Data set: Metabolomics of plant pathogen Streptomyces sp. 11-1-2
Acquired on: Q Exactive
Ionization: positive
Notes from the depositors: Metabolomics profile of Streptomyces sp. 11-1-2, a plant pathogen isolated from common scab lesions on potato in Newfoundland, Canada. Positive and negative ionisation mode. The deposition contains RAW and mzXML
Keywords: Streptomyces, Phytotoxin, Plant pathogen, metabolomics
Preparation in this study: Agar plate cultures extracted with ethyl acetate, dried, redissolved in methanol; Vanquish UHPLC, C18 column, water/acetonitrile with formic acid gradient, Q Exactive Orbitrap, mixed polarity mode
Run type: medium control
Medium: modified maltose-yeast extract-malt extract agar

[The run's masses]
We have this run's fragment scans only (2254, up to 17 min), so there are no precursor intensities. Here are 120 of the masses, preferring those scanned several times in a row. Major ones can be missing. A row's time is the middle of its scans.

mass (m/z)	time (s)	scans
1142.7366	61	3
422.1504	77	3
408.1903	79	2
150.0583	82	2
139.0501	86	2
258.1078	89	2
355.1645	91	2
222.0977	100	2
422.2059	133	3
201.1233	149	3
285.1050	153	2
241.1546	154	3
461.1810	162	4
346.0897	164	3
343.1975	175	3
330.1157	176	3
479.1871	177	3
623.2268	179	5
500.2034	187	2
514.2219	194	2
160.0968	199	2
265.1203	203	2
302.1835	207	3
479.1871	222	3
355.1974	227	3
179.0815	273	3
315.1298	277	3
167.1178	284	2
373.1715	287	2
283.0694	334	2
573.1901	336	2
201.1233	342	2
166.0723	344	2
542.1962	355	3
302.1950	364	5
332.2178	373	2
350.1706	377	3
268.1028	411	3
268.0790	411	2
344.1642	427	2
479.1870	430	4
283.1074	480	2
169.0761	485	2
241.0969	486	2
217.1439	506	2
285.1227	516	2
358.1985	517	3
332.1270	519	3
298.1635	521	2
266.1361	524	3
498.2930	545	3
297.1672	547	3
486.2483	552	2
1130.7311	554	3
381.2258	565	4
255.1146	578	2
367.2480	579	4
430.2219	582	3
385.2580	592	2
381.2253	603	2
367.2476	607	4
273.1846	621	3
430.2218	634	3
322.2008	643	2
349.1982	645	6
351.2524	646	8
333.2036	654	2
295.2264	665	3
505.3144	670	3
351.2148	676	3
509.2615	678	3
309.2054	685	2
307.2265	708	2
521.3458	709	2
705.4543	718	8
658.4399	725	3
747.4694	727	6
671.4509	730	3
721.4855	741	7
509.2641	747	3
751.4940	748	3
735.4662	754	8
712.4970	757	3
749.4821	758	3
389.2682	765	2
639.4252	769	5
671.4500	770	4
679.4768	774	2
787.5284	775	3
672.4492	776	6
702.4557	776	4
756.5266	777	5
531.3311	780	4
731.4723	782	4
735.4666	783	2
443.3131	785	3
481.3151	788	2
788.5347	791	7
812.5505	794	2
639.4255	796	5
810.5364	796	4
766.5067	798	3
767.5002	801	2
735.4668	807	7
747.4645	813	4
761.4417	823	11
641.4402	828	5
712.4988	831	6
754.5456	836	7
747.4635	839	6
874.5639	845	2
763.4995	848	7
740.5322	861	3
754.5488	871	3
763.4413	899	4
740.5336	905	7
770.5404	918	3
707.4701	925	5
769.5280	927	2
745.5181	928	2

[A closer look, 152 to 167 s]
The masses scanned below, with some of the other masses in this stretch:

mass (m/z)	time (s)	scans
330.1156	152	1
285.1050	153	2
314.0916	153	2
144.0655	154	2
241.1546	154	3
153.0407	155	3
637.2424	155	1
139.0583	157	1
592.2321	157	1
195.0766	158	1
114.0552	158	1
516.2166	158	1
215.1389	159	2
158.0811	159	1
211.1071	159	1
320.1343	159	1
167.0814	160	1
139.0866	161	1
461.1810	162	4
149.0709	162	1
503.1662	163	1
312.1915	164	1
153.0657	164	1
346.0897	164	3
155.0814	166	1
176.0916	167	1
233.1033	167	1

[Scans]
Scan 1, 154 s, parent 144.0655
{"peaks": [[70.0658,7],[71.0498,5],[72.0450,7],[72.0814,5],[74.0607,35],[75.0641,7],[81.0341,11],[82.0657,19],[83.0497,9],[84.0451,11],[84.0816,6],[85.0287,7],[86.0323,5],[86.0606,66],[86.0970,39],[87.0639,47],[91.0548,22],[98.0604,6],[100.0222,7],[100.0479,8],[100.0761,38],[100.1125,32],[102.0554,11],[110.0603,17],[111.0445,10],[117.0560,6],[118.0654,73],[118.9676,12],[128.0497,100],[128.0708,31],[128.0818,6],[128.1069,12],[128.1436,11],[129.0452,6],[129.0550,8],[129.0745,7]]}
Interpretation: Composition C6H10NO3+; not identified further. This scan alone may not settle the call. Much of the strong signal is not assigned to this ion.

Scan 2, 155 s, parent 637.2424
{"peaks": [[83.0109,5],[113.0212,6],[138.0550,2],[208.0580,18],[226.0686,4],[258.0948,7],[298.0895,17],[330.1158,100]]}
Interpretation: Composition C24H42N2NaO16+; not identified further.
Fragment ions:
  83.0109 C2H4NaO2+
  113.0212 C3H6NaO3+
  208.0580 C8H11NNaO4+
  258.0948 C9H17NNaO6+
  298.0895 C11H17NNaO7+
  330.1158 C12H21NNaO8+

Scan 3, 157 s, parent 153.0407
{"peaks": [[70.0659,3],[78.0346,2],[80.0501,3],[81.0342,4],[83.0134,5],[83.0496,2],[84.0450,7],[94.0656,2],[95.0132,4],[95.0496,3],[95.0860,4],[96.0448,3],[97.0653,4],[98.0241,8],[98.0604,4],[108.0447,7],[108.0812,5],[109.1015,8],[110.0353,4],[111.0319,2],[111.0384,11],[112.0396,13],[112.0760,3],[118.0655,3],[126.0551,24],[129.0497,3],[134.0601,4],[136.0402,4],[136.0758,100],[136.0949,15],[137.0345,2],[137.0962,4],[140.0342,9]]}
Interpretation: Likely formula C5H4N4O2 ([M+H]+, ion C5H5N4O2+). Much of the strong signal is not assigned to this ion.

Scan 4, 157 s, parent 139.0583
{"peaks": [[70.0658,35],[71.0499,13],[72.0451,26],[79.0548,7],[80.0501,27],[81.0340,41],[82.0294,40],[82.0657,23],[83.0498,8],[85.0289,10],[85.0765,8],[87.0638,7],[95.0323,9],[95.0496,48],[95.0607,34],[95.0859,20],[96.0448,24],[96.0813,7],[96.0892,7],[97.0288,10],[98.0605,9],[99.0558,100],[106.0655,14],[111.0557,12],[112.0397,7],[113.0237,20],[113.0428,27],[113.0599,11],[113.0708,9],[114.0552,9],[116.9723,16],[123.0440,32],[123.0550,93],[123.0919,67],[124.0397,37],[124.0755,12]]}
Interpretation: Fragments with one fitting formula: 79.0548 C6H7+. No formula scored well. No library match.

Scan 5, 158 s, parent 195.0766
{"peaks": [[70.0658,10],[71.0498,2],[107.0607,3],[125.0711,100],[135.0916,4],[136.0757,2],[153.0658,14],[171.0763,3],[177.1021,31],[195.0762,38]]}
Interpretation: Composition C9H11N2O3+; not identified further.
Possible structures for C9H12N2O4 [M+H-H2O]+ (probability):
  O=C(O)CC1NC(=O)C2CCCN2C1=O (27%)
  not listed (73%)
Fragment ions:
  70.0658 C4H8N+
  125.0711 C6H9N2O+ loss of C3H2O2
  153.0658 C7H9N2O2+ loss of C2H2O
  195.0762 precursor

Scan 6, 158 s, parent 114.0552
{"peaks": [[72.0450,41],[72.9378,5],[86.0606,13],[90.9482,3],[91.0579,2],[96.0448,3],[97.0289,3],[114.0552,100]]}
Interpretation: Likely formula C5H7NO2 ([M+H]+, ion C5H8NO2+).
Fragment ions:
  72.0450 C3H6NO+ loss of C2H2O
  86.0606 C4H8NO+ loss of CO
  96.0448 C5H6NO+ loss of H2O
  97.0289 C5H5O2+ loss of NH3
  114.0552 precursor

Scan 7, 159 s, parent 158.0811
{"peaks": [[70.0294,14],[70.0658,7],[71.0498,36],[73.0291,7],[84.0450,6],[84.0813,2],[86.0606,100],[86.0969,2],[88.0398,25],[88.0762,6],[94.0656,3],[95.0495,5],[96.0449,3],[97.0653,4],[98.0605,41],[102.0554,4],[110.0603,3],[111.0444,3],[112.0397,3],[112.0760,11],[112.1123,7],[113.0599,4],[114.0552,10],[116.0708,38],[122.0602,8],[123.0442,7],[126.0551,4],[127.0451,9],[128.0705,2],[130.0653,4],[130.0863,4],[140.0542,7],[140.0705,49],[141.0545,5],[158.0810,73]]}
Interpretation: Composition C7H12NO3+; not identified further.
Fragment ions:
  70.0294 C3H4NO+ loss of C4H8O2
  70.0658 C4H8N+ loss of C3H4O3
  71.0498 C4H7O+ loss of C3H5NO2
  73.0291 C3H5O2+ loss of C4H7NO
  84.0450 C4H6NO+ loss of C3H6O2
  86.0606 C4H8NO+ loss of C3H4O2
  88.0398 C3H6NO2+ loss of C4H6O
  88.0762 C4H10NO+ loss of C3H2O2
  95.0495 C6H7O+ loss of CH5NO2
  98.0605 C5H8NO+ loss of C2H4O2
  102.0554 C4H8NO2+ loss of C3H4O
  112.0760 C6H10NO+ loss of CH2O2
  114.0552 C5H8NO2+ loss of C2H4O
  116.0708 C5H10NO2+ loss of C2H2O
  122.0602 C7H8NO+ loss of 2 H2O
  123.0442 C7H7O2+ loss of H2O + NH3
  130.0863 C6H12NO2+ loss of CO
  140.0705 C7H10NO2+ loss of H2O
  141.0545 C7H9O3+ loss of NH3
  158.0810 precursor

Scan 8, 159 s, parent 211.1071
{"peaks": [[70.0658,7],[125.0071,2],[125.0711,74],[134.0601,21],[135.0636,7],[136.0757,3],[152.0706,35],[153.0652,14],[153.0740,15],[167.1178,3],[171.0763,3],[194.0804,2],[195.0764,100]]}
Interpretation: Composition C10H15N2O3+; not identified further.
Fragment ions:
  70.0658 C4H8N+
  125.0711 C6H9N2O+ loss of C4H6O2
  134.0601 C8H8NO+ loss of C2H7NO2
  152.0706 C8H10NO2+ loss of C2H5NO
  153.0652 C7H9N2O2+ loss of C3H6O
  195.0764 C9H11N2O3+ loss of CH4

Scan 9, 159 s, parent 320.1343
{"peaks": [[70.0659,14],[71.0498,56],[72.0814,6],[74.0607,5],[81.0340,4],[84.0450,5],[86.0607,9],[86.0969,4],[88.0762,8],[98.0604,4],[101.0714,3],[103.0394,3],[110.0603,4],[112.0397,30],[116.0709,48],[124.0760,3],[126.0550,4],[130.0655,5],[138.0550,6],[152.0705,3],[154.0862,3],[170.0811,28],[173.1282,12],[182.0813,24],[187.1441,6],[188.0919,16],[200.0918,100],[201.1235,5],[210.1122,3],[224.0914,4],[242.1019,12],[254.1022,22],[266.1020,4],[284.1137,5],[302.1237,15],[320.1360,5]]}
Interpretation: Neutral losses: H2O to 302.1237, C5H8O4 to 188.0919. Fragments with one fitting formula: 173.1282 C8H17N2O2+, 170.0811 C8H12NO3+, 138.0550 C7H8NO2+, 116.0709 C5H10NO2+, 112.0397 C5H6NO2+, 88.0762 C4H10NO+. No formula scored well. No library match.

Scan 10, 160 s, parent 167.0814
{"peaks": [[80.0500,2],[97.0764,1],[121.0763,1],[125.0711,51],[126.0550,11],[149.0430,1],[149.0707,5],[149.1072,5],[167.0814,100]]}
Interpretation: Likely formula C8H10N2O2 ([M+H]+, ion C8H11N2O2+).
Possible structures for C8H10N2O2 [M+H]+ (probability):
  N-(5-methyl-6-oxo-1H-pyridin-3-yl)acetamide, CC(=O)Nc1c[nH]c(=O)c(C)c1 (45%)
  N-(4-methyl-6-oxo-1H-pyridin-3-yl)acetamide, CC(=O)Nc1c[nH]c(=O)cc1C (4%)
  not listed (51%)
Fragment ions:
  125.0711 C6H9N2O+ loss of C2H2O
  126.0550 C6H8NO2+ loss of C2H3N
  149.0707 C8H9N2O+ loss of H2O
  167.0814 precursor

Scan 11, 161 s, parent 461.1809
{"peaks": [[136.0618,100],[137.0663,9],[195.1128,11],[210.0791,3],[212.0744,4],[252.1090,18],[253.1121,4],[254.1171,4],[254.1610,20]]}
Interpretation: Fragments with one fitting formula: 136.0618 C5H6N5+. Possible markers: 136.0618 (protonated adenine). Candidate ion formulas, none certain: C17H29N6O7S+, score 0.15. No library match.

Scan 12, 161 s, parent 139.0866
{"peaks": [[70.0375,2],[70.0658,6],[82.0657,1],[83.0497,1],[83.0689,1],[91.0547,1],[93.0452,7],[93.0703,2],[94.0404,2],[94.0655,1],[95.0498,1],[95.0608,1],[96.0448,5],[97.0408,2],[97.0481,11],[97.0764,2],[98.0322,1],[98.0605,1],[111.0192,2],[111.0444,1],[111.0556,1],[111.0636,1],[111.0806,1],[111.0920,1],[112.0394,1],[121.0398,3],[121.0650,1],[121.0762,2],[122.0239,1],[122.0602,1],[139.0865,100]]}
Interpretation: Composition C7H11N2O+; not identified further.

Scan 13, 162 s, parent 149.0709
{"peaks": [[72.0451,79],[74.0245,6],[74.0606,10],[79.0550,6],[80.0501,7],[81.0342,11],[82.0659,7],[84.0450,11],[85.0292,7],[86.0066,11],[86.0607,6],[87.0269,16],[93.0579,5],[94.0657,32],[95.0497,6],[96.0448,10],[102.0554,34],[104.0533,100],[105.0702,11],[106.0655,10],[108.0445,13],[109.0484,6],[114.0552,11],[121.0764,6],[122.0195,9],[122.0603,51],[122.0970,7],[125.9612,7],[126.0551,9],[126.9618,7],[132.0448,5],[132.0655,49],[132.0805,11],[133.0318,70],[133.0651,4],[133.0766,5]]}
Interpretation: Best ion formula, uncertain: C8H9N2O+. Much of the strong signal is not assigned to this ion.

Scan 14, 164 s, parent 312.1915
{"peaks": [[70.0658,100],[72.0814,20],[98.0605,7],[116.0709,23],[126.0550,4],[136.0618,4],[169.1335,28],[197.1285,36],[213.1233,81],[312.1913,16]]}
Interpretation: Val-pro-pro, C15H25N3O4, [M+H]+, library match (level 2). SMILES CC(C)C(N)C(=O)N1CCCC1C(=O)N1CCCC1C(=O)O.
Fragment ions:
  70.0658 C4H8N+ pyrrolinium (proline/pyrrolidine immonium)
  72.0814 C4H10N+ valine immonium
  116.0709 C5H10NO2+
  169.1335 C9H17N2O+
  197.1285 C10H17N2O2+
  213.1233 C10H17N2O3+ loss of C5H9NO
  312.1913 precursor

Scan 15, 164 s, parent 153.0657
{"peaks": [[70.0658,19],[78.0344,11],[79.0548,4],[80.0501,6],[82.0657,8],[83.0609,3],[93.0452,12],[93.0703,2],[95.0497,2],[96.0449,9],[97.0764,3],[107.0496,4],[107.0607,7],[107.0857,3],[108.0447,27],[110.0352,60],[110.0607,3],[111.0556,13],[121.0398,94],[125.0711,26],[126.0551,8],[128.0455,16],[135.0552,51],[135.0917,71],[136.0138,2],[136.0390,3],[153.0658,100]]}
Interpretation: Likely formula C7H8N2O2 ([M+H]+, ion C7H9N2O2+).
Fragment ions:
  70.0658 C4H8N+ loss of C3HNO2
  78.0344 C5H4N+ loss of C2H5NO2
  80.0501 C5H6N+ loss of C2H3NO2
  82.0657 C5H8N+ loss of C2HNO2
  93.0452 C5H5N2+ loss of C2H4O2
  96.0449 C5H6NO+ loss of C2H3NO
  107.0607 C6H7N2+ loss of CH2O2
  108.0447 C6H6NO+ loss of CH3NO
  111.0556 C5H7N2O+ loss of C2H2O
  121.0398 C6H5N2O+ loss of CH4O
  125.0711 C6H9N2O+ loss of CO
  126.0551 C6H8NO2+ loss of HCN
  135.0552 C7H7N2O+ loss of H2O
  153.0658 precursor

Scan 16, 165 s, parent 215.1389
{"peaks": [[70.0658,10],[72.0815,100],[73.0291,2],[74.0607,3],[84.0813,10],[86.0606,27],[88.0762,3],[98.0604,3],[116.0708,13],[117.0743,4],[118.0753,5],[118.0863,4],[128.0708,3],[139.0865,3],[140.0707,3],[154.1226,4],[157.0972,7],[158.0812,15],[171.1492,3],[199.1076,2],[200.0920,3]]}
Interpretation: Likely formula C10H18N2O3 ([M+H]+, ion C10H19N2O3+).
Fragment ions:
  70.0658 C4H8N+
  72.0815 C4H10N+
  84.0813 C5H10N+
  86.0606 C4H8NO+
  116.0708 C5H10NO2+ loss of C5H9NO
  154.1226 C9H16NO+ loss of CH3NO2
  157.0972 C7H13N2O2+ loss of C3H6O
  158.0812 C7H12NO3+ loss of C3H7N

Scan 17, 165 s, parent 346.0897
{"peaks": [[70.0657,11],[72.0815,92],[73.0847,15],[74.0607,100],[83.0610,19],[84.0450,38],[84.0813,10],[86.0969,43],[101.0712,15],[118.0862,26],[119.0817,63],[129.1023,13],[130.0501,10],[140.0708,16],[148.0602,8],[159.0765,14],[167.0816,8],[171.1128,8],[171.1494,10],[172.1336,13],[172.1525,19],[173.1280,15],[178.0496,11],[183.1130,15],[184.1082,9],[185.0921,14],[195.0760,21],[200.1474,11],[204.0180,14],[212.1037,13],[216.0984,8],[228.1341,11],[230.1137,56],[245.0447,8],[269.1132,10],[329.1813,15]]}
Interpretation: Fragments with one fitting formula: 171.1128 C8H15N2O2+, 167.0816 C8H11N2O2+, 159.0765 C6H11N2O3+, 140.0708 C7H10NO2+, 130.0501 C5H8NO3+, 129.1023 C6H13N2O+, 119.0817 C4H11N2O2+, 118.0862 C5H12NO2+, 101.0712 C4H9N2O+, 86.0969 C5H12N+, 84.0813 C5H10N+, 83.0610 C4H7N2+. Possible markers: 86.0969 (leucine or isoleucine immonium). No formula scored well. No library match.

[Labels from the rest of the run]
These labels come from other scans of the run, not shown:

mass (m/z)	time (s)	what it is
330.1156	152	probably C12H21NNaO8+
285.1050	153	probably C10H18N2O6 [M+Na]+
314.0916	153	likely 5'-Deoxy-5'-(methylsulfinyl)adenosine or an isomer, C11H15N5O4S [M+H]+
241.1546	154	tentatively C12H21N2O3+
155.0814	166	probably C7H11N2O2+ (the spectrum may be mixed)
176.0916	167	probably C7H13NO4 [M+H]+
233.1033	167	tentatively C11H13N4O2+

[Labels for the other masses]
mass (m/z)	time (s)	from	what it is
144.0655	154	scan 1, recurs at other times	probably C6H10NO3+ (the spectrum may be mixed) (perhaps background, or a peak's tail)
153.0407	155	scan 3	probably C5H4N4O2 [M+H]+ (the spectrum may be mixed)
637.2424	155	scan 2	C24H42N2NaO16+
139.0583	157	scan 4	unknown
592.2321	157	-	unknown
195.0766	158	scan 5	C9H11N2O3+
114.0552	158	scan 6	probably C5H7NO2 [M+H]+
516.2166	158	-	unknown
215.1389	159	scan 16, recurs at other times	probably C10H18N2O3 [M+H]+ (perhaps background, or a peak's tail)
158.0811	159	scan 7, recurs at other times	C7H12NO3+ (perhaps background, or a peak's tail)
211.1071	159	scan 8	C10H15N2O3+
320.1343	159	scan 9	unknown
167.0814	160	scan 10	probably C8H10N2O2 [M+H]+
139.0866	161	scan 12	probably C7H11N2O+
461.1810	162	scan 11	unknown
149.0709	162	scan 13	tentatively C8H9N2O+ (the spectrum may be mixed)
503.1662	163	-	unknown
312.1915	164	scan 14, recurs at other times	putatively Val-pro-pro, C15H25N3O4 [M+H]+ (perhaps background, or a peak's tail)
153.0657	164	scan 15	probably C7H8N2O2 [M+H]+
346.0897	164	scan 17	unknown